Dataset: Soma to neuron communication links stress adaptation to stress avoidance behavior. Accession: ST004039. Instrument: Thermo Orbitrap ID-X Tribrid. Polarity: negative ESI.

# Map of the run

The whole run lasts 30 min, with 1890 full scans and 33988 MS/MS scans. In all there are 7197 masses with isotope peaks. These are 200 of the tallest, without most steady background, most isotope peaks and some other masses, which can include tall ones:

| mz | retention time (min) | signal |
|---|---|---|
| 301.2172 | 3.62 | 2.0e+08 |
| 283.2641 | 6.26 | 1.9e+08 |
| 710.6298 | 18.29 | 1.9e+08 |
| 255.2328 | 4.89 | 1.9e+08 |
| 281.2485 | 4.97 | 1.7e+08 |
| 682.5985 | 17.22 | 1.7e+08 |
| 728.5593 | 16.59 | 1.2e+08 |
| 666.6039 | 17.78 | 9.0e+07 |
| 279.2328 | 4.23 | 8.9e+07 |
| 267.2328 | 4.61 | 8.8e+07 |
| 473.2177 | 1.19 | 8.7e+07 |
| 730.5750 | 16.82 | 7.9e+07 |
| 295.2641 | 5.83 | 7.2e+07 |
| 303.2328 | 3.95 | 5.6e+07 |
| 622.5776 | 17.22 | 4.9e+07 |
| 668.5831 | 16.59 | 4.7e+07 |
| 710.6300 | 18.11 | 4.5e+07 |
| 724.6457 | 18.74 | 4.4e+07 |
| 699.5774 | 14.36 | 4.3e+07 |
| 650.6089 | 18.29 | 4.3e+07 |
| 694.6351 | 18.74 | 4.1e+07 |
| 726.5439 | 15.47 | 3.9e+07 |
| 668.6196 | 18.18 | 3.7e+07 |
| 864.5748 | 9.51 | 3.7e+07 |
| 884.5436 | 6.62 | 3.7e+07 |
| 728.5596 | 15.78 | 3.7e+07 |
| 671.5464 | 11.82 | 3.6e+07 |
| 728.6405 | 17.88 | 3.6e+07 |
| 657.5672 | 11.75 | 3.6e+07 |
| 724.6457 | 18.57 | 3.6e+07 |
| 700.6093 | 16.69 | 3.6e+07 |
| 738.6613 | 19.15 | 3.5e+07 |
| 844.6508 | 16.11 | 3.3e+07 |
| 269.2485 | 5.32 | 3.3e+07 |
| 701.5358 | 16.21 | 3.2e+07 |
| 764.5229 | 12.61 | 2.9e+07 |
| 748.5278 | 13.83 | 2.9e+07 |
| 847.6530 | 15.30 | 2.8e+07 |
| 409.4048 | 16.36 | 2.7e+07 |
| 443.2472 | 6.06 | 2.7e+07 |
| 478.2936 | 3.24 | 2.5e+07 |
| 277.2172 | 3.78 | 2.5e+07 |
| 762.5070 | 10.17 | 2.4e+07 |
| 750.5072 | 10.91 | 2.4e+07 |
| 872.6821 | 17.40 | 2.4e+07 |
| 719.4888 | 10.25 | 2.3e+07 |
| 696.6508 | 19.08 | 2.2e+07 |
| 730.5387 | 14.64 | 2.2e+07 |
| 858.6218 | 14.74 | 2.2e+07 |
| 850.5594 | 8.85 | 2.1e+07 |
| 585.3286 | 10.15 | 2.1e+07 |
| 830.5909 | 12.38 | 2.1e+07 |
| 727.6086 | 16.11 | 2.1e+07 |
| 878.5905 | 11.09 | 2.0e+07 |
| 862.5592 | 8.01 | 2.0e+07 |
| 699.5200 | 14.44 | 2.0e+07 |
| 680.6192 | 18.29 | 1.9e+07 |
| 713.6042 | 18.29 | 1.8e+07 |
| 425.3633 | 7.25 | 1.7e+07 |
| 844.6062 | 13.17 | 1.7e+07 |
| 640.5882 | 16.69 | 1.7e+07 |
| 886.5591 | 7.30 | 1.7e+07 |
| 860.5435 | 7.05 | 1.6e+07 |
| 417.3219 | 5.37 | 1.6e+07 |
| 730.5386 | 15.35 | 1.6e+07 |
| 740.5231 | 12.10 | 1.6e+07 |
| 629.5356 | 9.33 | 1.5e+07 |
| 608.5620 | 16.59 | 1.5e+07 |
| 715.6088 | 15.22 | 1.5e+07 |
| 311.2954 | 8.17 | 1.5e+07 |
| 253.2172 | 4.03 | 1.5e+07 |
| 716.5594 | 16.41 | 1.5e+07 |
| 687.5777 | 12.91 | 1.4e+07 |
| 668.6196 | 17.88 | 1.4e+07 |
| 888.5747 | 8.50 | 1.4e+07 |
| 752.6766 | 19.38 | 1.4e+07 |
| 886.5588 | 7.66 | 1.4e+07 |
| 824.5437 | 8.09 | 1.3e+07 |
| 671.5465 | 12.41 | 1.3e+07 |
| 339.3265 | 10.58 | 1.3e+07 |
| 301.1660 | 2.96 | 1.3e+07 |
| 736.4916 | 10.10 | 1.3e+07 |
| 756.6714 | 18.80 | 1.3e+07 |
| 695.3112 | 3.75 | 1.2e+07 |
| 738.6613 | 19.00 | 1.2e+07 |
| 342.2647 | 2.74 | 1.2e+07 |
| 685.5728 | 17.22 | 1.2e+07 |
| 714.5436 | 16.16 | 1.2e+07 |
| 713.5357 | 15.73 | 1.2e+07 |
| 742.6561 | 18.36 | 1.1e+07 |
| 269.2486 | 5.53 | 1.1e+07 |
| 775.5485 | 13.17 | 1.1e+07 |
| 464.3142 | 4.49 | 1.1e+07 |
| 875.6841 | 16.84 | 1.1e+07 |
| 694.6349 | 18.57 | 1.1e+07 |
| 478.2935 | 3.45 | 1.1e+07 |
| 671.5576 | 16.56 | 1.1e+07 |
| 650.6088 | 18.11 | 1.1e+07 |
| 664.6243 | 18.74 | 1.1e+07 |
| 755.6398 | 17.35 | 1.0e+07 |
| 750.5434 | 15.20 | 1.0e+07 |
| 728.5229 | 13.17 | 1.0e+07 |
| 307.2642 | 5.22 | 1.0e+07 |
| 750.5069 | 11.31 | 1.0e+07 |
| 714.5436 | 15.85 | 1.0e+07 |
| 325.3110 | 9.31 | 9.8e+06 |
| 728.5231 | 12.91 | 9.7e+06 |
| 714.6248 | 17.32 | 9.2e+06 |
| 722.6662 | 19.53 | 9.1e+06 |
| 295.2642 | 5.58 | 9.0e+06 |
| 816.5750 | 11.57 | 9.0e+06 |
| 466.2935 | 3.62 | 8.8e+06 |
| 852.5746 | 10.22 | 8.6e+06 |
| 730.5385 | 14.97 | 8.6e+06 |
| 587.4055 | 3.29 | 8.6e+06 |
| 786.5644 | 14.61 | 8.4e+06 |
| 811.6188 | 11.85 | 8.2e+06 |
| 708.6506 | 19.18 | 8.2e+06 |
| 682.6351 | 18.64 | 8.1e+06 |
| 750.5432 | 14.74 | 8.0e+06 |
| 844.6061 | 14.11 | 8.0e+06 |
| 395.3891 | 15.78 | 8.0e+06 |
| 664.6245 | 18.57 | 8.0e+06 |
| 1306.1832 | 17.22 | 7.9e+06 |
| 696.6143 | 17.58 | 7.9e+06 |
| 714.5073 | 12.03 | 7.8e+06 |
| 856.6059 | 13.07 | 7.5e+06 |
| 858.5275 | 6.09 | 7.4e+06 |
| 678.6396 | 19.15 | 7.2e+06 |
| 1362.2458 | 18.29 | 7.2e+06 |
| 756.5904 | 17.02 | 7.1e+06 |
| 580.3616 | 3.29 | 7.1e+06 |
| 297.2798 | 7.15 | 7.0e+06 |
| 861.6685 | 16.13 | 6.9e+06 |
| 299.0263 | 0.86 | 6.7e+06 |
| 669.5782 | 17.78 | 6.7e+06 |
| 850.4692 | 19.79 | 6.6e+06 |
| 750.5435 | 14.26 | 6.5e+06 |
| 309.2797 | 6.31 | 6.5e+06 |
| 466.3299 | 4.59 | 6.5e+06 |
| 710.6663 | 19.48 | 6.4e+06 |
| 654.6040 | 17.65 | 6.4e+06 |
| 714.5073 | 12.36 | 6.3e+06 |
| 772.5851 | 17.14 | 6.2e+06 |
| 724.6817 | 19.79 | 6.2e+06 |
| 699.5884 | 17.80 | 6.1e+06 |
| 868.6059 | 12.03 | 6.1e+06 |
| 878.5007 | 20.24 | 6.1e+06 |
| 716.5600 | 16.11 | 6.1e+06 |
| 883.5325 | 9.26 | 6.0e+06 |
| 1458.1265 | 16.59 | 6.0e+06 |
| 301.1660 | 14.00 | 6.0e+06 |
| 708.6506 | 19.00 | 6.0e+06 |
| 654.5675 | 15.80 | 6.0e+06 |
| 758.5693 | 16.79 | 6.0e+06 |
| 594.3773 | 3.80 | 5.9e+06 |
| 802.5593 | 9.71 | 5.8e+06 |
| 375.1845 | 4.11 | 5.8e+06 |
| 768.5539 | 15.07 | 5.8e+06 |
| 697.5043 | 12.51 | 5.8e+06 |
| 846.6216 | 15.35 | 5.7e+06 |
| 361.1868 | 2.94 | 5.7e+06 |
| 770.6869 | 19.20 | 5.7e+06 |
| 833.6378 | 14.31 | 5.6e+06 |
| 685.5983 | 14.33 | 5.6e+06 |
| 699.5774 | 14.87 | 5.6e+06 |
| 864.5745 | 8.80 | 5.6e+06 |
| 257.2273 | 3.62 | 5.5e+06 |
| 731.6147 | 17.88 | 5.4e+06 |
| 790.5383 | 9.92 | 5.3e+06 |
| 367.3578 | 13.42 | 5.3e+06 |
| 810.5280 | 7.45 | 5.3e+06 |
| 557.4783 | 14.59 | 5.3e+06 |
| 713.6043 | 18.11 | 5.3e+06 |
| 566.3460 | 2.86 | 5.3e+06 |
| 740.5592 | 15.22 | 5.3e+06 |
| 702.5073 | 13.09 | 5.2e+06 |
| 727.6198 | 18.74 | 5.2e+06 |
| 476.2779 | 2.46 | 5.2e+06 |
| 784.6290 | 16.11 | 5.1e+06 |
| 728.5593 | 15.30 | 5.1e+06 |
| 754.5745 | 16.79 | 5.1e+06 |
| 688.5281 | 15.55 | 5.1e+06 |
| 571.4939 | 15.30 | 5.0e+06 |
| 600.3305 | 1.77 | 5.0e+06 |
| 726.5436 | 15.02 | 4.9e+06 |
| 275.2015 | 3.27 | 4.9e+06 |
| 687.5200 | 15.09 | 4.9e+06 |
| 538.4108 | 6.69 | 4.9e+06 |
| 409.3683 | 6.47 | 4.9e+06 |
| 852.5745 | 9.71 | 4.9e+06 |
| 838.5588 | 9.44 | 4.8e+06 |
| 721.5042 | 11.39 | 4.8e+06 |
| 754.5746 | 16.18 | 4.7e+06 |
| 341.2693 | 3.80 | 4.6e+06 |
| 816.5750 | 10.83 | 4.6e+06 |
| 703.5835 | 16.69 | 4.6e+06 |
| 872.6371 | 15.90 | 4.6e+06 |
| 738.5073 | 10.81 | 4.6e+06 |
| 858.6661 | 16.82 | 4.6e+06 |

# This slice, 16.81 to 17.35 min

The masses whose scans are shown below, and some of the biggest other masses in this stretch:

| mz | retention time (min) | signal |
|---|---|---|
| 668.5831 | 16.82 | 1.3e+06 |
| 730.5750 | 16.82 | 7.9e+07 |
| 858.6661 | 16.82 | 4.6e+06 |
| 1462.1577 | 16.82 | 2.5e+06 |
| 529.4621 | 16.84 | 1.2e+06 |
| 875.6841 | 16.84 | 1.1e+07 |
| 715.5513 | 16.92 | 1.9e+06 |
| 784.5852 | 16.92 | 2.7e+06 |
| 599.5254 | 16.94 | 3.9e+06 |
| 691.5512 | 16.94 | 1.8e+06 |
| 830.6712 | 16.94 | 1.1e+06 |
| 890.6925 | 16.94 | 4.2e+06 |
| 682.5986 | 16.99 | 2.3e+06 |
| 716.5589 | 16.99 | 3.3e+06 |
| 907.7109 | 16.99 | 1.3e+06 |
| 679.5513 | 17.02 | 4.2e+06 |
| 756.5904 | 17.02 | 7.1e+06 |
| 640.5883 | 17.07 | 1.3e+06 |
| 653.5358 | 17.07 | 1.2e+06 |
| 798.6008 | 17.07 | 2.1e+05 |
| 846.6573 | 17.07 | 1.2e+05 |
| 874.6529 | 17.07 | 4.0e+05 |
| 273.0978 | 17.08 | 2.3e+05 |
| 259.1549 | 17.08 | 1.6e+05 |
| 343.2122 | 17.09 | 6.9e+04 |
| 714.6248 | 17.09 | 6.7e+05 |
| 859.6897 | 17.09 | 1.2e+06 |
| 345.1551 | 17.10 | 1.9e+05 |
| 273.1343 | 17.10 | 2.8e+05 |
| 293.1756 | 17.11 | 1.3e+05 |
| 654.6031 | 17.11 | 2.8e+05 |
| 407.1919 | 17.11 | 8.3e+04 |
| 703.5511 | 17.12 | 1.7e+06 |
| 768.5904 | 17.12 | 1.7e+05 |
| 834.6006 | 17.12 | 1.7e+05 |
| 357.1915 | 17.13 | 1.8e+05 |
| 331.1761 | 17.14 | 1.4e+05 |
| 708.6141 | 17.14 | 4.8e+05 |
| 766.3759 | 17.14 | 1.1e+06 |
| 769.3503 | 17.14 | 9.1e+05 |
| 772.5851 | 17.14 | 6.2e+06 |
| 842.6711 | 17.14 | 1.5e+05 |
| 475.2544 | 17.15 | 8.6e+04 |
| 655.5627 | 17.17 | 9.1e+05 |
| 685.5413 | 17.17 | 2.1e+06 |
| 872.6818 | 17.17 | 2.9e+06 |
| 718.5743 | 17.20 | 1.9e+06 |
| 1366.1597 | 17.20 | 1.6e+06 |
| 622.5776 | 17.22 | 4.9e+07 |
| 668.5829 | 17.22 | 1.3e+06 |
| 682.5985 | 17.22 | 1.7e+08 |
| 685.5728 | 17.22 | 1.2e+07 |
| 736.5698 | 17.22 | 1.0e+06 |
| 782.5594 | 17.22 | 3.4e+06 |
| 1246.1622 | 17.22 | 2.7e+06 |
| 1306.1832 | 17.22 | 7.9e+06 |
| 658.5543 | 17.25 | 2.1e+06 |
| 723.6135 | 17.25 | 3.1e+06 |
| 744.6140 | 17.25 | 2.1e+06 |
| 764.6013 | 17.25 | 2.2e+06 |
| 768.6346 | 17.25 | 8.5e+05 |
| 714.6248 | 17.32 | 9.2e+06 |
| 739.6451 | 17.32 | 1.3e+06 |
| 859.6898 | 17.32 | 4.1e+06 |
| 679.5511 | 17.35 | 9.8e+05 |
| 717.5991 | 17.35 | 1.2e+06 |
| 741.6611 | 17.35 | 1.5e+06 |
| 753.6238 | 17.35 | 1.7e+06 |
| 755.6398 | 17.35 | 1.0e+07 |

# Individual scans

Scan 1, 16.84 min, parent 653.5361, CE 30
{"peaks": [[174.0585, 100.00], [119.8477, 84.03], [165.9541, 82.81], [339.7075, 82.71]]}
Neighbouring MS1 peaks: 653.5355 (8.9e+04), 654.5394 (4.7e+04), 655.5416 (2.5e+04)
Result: Likely inorganic or metal-containing ion. Confidence 0.65.

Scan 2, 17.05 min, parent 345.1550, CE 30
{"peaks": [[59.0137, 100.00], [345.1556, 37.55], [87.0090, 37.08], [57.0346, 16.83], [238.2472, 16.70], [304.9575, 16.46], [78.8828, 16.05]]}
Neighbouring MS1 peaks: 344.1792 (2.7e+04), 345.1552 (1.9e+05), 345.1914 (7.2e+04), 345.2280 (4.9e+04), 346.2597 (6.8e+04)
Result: The ion is C16H25O8-. Confidence 0.97.
Peaks: 345.1556 C16H25O8- (precursor); 87.0090 C3H3O3-; 59.0137 C2H3O2-; 57.0346 C3H5O-

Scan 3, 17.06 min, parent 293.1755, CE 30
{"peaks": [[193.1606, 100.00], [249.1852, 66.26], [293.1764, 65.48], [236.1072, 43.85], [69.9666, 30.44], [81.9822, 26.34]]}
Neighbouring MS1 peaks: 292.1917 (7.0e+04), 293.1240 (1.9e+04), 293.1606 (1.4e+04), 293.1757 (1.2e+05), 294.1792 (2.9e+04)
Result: Likely formula C17H26O4 ([M-H]-, ion C17H25O4-). Confidence 0.77.
Peaks: 293.1764 C17H25O4- (precursor); 249.1852 C16H25O2- (loss of CO2); 193.1606 C13H21O-

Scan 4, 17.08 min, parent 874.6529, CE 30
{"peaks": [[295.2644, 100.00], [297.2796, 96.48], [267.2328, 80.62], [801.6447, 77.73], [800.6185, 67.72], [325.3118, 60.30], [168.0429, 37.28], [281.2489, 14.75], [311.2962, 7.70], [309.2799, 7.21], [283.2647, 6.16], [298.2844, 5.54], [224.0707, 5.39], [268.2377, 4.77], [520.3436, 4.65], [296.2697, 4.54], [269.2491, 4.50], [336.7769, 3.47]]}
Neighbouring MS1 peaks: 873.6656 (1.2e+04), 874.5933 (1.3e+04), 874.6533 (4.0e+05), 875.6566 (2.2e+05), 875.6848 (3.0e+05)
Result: phosphatidylcholine; PC 38:1; C46H90NO8P; [M+CH3COO]-.
Peaks: 800.6185 C45H87NO8P- (loss of C3H6O2); 325.3118 C21H41O2-; 311.2962 C20H39O2-; 309.2799 C20H37O2-; 297.2796 C19H37O2-; 295.2644 C19H35O2-; 283.2647 C18H35O2-; 281.2489 C18H33O2-; 269.2491 C17H33O2-; 267.2328 C17H31O2-; 224.0707 C14H10NO2-; 168.0429 C4H11NO4P-

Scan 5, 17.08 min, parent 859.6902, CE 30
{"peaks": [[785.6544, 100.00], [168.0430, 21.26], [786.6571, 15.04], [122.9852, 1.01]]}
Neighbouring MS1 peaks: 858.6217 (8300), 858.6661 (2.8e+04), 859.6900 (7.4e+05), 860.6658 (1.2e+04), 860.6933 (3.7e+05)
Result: [M+CH3COO]- of SM 41:1;O2, C46H93N2O6P. Confidence 0.97.
Peaks: 785.6544 C45H90N2O6P- (loss of C3H6O2); 168.0430 C4H11NO4P-

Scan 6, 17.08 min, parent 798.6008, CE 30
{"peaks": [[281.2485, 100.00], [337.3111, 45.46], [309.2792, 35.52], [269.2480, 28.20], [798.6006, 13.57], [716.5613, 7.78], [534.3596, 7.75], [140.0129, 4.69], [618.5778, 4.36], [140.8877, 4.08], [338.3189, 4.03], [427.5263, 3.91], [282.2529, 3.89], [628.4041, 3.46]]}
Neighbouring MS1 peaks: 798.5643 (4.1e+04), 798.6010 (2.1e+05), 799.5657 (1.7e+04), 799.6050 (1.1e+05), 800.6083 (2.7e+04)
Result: [M-H]- of PE 40:2, C45H86NO8P (rule-based lipid annotation). Only the total of carbons and double bonds is known.
Peaks: 798.6006 C45H85NO8P- (precursor); 716.5613 C40H79NO7P- (loss of C5H6O); 337.3111 C22H41O2-; 309.2792 C20H37O2-; 281.2485 C18H33O2-; 269.2480 C17H33O2-

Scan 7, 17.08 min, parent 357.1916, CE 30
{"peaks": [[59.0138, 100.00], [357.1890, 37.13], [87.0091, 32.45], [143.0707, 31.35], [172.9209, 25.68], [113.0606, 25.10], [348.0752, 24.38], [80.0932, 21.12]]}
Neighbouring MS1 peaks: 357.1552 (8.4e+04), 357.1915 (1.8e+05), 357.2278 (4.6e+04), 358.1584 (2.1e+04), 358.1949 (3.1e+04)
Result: The ion is C18H29O7-. Confidence 0.99.
Peaks: 357.1890 C18H29O7- (precursor); 143.0707 C7H11O3-; 113.0606 C6H9O2-; 87.0091 C3H3O3-; 59.0138 C2H3O2-

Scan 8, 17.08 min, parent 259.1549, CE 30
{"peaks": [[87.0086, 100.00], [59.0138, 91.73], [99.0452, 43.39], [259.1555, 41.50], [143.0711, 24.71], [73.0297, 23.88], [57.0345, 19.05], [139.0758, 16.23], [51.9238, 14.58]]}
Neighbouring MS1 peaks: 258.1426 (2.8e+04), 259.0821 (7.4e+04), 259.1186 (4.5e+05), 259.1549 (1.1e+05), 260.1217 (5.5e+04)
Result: The ion is C13H23O5-. Confidence 1.00.
Peaks: 259.1555 C13H23O5- (precursor); 143.0711 C7H11O3-; 139.0758 C8H11O2-; 99.0452 C5H7O2-; 87.0086 C3H3O3-; 73.0297 C3H5O2-; 59.0138 C2H3O2-; 57.0345 C3H5O-

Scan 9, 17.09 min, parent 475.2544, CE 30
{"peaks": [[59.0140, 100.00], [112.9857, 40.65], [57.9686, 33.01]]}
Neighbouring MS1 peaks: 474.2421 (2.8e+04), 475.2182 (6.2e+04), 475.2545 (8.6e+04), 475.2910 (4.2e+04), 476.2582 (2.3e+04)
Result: The ion is C23H39O10-. A better scan would help confirm this. Confidence 0.91. The spectrum may be mixed.
Peaks: 59.0140 C2H3O2-

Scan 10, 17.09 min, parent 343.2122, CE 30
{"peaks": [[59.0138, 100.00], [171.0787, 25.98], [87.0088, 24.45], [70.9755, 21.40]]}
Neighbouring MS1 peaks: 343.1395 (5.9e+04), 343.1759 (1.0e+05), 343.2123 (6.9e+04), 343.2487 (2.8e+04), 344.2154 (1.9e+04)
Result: The ion is C18H31O6-. Confidence 0.98.
Peaks: 87.0088 C3H3O3-; 59.0138 C2H3O2-

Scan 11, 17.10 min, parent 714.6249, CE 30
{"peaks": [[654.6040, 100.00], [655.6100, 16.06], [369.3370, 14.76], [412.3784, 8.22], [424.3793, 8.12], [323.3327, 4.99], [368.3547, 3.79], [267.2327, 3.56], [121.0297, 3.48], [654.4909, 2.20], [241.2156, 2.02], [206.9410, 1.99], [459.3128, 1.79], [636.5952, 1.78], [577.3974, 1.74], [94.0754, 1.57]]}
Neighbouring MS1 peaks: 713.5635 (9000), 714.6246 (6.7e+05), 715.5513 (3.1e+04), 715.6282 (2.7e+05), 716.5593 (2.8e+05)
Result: Likely formula C40H81NO5 ([M+CH3COO]-, ion C42H84NO7-). Confidence 0.99. Class: Sphingolipids.
Peaks: 654.6040 C40H80NO5- (loss of C2H4O2); 424.3793 C26H50NO3-; 412.3784 C25H50NO3-; 369.3370 C23H45O3-; 323.3327 C22H43O-

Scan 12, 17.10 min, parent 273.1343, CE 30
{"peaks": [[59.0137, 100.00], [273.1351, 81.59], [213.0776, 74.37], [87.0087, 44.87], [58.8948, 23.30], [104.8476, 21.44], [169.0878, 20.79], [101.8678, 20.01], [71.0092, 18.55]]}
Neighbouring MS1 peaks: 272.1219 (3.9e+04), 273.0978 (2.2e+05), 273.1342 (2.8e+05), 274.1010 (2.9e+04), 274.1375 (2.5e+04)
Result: The ion is C13H21O6-. Confidence 0.99.
Peaks: 273.1351 C13H21O6- (precursor); 213.0776 C10H13O5- (loss of C3H8O); 169.0878 C9H13O3-; 87.0087 C3H3O3-; 59.0137 C2H3O2-

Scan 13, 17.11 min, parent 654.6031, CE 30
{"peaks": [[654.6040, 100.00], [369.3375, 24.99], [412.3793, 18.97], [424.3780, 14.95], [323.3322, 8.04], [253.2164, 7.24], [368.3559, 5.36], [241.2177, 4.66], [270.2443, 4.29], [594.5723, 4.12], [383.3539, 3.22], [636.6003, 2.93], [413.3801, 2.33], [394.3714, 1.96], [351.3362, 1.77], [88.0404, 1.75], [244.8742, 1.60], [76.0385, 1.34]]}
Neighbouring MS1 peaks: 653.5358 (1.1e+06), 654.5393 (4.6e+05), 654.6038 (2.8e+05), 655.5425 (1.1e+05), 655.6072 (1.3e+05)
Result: Likely formula C40H81NO5 ([M-H]-, ion C40H80NO5-). Confidence 0.99. Class: Sphingolipids.
Peaks: 654.6040 C40H80NO5- (precursor); 412.3793 C25H50NO3-; 383.3539 C24H47O3-; 369.3375 C23H45O3-; 323.3322 C22H43O-; 270.2443 C16H32NO2-; 253.2164 C16H29O2-; 241.2177 C15H29O2-; 88.0404 C3H6NO2-

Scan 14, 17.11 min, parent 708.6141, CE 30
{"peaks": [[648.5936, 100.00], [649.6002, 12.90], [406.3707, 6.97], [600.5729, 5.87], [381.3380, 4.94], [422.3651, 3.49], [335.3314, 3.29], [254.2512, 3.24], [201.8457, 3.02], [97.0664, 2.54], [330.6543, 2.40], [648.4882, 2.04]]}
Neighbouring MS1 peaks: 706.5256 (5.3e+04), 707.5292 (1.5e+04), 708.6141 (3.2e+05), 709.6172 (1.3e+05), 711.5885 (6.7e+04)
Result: [M+CH3COO]- of Cer 41:2;O3, C41H79NO4. Confidence 0.95.
Peaks: 648.5936 C41H78NO4- (loss of C2H4O2); 600.5729 C40H74NO2-; 381.3380 C24H45O3-

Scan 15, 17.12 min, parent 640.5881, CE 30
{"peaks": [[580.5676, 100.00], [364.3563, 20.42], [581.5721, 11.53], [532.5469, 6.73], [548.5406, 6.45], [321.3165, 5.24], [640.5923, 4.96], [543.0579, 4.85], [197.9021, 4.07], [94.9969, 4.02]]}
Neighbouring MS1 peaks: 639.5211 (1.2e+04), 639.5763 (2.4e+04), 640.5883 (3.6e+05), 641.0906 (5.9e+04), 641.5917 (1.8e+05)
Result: Likely formula C37H75NO3 ([M+CH3COO]-, ion C39H78NO5-). Confidence 0.98. Class: Sphingolipids.
Peaks: 640.5923 C39H78NO5- (precursor); 580.5676 C37H74NO3- (loss of C2H4O2); 548.5406 C36H70NO2- (loss of C3H8O3); 532.5469 C36H70NO-; 321.3165 C22H41O-

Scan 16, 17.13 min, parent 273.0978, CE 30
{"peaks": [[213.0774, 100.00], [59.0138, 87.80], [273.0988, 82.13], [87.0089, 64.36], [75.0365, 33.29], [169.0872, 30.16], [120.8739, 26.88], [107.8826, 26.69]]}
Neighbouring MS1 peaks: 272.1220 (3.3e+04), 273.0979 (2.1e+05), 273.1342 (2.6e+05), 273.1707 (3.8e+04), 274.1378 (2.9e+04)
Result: The ion is C12H17O7-. Confidence 0.99.
Peaks: 273.0988 C12H17O7- (precursor); 213.0774 C10H13O5- (loss of C2H4O2); 169.0872 C9H13O3-; 87.0089 C3H3O3-; 59.0138 C2H3O2-

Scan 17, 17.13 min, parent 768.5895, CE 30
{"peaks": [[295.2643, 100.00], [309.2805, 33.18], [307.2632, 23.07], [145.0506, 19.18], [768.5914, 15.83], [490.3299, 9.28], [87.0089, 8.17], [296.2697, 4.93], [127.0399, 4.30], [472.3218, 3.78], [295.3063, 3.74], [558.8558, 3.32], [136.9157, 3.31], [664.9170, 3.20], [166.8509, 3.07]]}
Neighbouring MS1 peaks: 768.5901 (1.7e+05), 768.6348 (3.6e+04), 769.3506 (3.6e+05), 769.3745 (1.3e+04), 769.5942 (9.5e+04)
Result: Likely formula C44H84NO7P ([M-H]-, ion C44H83NO7P-). Confidence 0.96. Class: Glycerophospholipids.
Peaks: 768.5914 C44H83NO7P- (precursor); 490.3299 C25H49NO6P-; 309.2805 C20H37O2-; 307.2632 C20H35O2-; 295.2643 C19H35O2-; 145.0506 C6H9O4-; 127.0399 C6H7O3-; 87.0089 C3H3O3-

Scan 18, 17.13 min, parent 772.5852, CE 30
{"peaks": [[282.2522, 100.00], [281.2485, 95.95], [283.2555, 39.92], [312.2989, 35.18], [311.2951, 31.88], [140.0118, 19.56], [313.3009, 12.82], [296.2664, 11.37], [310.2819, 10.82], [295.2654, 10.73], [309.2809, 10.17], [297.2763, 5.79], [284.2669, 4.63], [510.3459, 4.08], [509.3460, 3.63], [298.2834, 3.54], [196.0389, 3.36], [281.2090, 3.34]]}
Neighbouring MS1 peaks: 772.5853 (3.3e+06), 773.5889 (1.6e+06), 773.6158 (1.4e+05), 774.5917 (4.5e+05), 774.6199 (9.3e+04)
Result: [M-H]- of PE 18:1_20:0, C43H84NO8P (rule-based lipid annotation). Double-bond positions are not determined.
Peaks: 311.2951 C20H39O2-; 281.2485 C18H33O2-; 140.0118 C2H7NO4P-

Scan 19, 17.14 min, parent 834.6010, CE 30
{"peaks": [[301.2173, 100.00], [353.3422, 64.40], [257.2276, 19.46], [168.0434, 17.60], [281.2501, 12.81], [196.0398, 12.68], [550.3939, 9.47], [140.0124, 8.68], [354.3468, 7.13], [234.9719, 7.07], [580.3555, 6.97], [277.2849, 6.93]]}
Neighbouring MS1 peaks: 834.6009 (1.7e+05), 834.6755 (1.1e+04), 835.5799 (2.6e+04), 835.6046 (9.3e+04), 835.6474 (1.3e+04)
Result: Lipid: PE 20:5_23:0 (C48H86NO8P, [M-H]-).
Peaks: 353.3422 C23H45O2-; 301.2173 C20H29O2-; 257.2276 C19H29-; 168.0434 C4H11NO4P-; 140.0124 C2H7NO4P-

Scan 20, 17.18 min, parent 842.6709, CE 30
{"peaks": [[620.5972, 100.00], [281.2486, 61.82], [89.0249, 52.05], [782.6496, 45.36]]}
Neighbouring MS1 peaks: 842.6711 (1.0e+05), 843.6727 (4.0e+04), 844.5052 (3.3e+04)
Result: The ion is C48H92NO10-. Confidence 0.99. Class: Sphingolipids.
Peaks: 782.6496 C46H88NO8- (loss of C2H4O2); 620.5972 C40H78NO3-; 281.2486 C18H33O2-; 89.0249 C3H5O3-

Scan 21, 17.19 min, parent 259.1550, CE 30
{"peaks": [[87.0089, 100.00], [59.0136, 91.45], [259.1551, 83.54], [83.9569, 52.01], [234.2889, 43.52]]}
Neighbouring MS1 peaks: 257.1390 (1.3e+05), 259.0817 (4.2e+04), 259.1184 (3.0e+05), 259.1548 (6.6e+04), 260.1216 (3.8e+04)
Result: The ion is C13H23O5-. Confidence 0.98.
Peaks: 259.1551 C13H23O5- (precursor); 87.0089 C3H3O3-; 59.0136 C2H3O2-

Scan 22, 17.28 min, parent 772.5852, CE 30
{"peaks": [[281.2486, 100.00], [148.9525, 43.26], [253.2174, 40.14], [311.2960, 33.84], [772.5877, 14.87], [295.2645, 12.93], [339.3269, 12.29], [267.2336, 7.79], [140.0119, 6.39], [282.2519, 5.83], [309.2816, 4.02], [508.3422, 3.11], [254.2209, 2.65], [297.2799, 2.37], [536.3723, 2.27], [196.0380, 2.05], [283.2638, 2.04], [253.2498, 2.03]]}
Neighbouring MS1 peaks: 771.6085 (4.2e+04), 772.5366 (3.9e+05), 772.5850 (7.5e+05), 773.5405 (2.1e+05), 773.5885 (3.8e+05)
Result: PE 38:1, C43H84NO8P, [M-H]-; phosphatidylethanolamine by its class-specific fragments. Only the total of carbons and double bonds is known.
Peaks: 772.5877 C43H83NO8P- (precursor); 339.3269 C22H43O2-; 311.2960 C20H39O2-; 295.2645 C19H35O2-; 281.2486 C18H33O2-; 267.2336 C17H31O2-; 253.2174 C16H29O2-; 148.9525 C2NO5P-•; 140.0119 C2H7NO4P-

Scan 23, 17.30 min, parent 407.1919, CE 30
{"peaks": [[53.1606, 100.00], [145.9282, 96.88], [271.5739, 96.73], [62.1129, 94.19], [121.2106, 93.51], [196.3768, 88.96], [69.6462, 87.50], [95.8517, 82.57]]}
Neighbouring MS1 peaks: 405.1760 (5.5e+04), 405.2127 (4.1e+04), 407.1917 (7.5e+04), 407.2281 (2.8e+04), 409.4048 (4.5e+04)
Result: Tentative composition C18H31O10-. A better scan would help confirm this. Much of the strong signal is not assigned to this ion.

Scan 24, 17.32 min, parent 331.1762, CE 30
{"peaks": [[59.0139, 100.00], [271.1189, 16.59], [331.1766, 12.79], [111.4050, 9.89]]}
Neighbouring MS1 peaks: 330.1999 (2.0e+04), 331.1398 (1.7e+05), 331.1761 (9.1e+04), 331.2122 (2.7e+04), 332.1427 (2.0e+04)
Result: The ion is C16H27O7-. A better scan would help confirm this. Confidence 0.96. The spectrum may be mixed.
Peaks: 331.1766 C16H27O7- (precursor); 271.1189 C13H19O6- (loss of C3H8O); 59.0139 C2H3O2-

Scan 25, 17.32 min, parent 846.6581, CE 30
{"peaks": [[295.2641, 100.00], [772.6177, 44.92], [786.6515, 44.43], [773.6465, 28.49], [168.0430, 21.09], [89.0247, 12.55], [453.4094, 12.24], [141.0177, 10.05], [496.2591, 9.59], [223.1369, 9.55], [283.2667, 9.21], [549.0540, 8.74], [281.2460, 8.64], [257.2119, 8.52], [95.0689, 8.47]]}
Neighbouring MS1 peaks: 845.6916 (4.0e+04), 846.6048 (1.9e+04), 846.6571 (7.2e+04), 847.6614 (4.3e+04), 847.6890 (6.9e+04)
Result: Tentative composition C47H93NO9P-. Confidence 0.79.
Peaks: 453.4094 C32H53O-; 295.2641 C19H35O2-; 257.2119 C15H29O3-; 168.0430 C4H11NO4P-; 89.0247 C3H5O3-

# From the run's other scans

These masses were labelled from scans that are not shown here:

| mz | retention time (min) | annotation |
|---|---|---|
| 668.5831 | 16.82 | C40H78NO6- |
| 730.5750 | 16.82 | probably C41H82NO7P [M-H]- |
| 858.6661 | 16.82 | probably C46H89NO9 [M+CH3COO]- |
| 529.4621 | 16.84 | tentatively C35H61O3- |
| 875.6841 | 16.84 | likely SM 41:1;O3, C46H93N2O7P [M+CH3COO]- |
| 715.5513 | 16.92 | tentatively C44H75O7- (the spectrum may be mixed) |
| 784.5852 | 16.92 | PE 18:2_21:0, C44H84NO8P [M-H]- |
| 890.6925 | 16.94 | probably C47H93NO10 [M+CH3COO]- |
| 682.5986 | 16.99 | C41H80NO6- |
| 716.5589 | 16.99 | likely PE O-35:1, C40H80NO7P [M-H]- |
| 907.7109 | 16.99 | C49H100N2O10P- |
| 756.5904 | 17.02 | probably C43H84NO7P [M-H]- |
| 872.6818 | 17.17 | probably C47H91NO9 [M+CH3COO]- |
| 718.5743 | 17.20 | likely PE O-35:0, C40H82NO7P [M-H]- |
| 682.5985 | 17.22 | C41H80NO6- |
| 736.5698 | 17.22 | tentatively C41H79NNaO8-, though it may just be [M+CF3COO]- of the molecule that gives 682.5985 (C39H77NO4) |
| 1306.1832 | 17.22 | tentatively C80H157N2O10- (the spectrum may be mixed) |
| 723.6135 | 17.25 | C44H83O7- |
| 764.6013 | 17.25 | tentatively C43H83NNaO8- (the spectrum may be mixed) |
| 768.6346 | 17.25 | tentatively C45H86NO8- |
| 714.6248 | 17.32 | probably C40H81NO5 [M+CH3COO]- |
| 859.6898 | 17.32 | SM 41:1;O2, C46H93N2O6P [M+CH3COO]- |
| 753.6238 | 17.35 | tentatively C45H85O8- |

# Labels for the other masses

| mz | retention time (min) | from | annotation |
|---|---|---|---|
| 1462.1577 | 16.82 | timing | probably [2M-H]- of the molecule that gives 730.5750 (C41H82NO7P) |
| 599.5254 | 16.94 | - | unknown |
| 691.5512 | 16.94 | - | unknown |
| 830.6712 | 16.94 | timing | probably [M-H]- of the molecule that gives 890.6925 (C47H93NO10) |
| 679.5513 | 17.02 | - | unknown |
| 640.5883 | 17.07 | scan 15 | probably C37H75NO3 [M+CH3COO]- |
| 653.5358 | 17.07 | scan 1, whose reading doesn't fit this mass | unknown |
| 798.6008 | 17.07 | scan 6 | PE 40:2, C45H86NO8P [M-H]- |
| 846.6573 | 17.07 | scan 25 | tentatively C47H93NO9P- |
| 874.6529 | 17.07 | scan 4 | PC 38:1, C46H90NO8P [M+CH3COO]- |
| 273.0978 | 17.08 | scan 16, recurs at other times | C12H17O7- (perhaps background, or a peak's tail) |
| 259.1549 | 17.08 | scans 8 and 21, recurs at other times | C13H23O5- (perhaps background, or a peak's tail) |
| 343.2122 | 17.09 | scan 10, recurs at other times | C18H31O6- (perhaps background, or a peak's tail) |
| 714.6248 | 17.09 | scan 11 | probably C40H81NO5 [M+CH3COO]- |
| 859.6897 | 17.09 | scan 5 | SM 41:1;O2, C46H93N2O6P [M+CH3COO]- |
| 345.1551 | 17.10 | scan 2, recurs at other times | C16H25O8- (perhaps background, or a peak's tail) |
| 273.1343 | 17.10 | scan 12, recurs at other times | C13H21O6- (perhaps background, or a peak's tail) |
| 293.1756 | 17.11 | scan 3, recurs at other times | probably C17H26O4 [M-H]- (perhaps background, or a peak's tail) |
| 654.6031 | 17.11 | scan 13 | probably C40H81NO5 [M-H]- |
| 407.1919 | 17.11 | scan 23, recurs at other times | tentatively C18H31O10- (the spectrum may be mixed) (perhaps background, or a peak's tail) |
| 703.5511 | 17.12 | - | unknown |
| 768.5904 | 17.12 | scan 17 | probably C44H84NO7P [M-H]- |
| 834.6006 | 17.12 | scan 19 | PE 20:5_23:0, C48H86NO8P [M-H]- |
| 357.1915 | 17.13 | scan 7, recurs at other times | C18H29O7- (perhaps background, or a peak's tail) |
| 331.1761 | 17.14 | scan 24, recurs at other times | probably C16H27O7- (the spectrum may be mixed) (perhaps background, or a peak's tail) |
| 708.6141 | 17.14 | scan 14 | Cer 41:2;O3, C41H79NO4 [M+CH3COO]- |
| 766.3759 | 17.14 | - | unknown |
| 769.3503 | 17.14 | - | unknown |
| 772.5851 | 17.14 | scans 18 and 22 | PE 18:1_20:0, C43H84NO8P [M-H]- |
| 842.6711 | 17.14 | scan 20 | C48H92NO10- |
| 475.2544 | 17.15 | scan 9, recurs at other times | probably C23H39O10- (the spectrum may be mixed) (perhaps background, or a peak's tail) |
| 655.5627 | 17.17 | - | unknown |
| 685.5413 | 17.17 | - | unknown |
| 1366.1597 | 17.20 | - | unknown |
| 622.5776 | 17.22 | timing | probably [M-H]- of the molecule that gives 682.5985 (C39H77NO4) |
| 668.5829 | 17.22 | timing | probably [M+HCOO]- of the molecule that gives 682.5985 (C39H77NO4) |
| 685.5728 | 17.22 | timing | probably [M+NO3]- of the molecule that gives 682.5985 (C39H77NO4) |
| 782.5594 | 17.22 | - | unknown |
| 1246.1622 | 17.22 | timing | probably [2M-H]- of the molecule that gives 682.5985 (C39H77NO4) |
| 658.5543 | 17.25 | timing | probably [M+Cl]- of the molecule that gives 682.5985 (C39H77NO4) |
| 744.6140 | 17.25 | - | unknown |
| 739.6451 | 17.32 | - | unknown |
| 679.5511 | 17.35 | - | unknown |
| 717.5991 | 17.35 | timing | probably [M+NO3]- of the molecule that gives 714.6248 (C40H81NO5) |
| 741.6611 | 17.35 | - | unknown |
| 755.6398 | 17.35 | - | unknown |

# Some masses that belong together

- At 16.82 min, 2 masses probably come from one molecule, C41H82NO7P: 730.5750 [M-H]- and 1462.1577 [2M-H]-.
- At 16.94 min, 2 masses probably come from one molecule, C47H93NO10: 890.6925 [M+CH3COO]- and 830.6712 [M-H]-.
- At 17.22 min, 6 masses probably come from one molecule, C39H77NO4: 682.5985 [M+CH3COO]-, 622.5776 [M-H]-, 668.5829 [M+HCOO]-, 658.5543 [M+Cl]-, 685.5728 [M+NO3]- and 1246.1622 [2M-H]-.
- At 17.32 min, 2 masses probably come from one molecule, C40H81NO5: 714.6248 [M+CH3COO]- and 717.5991 [M+NO3]-.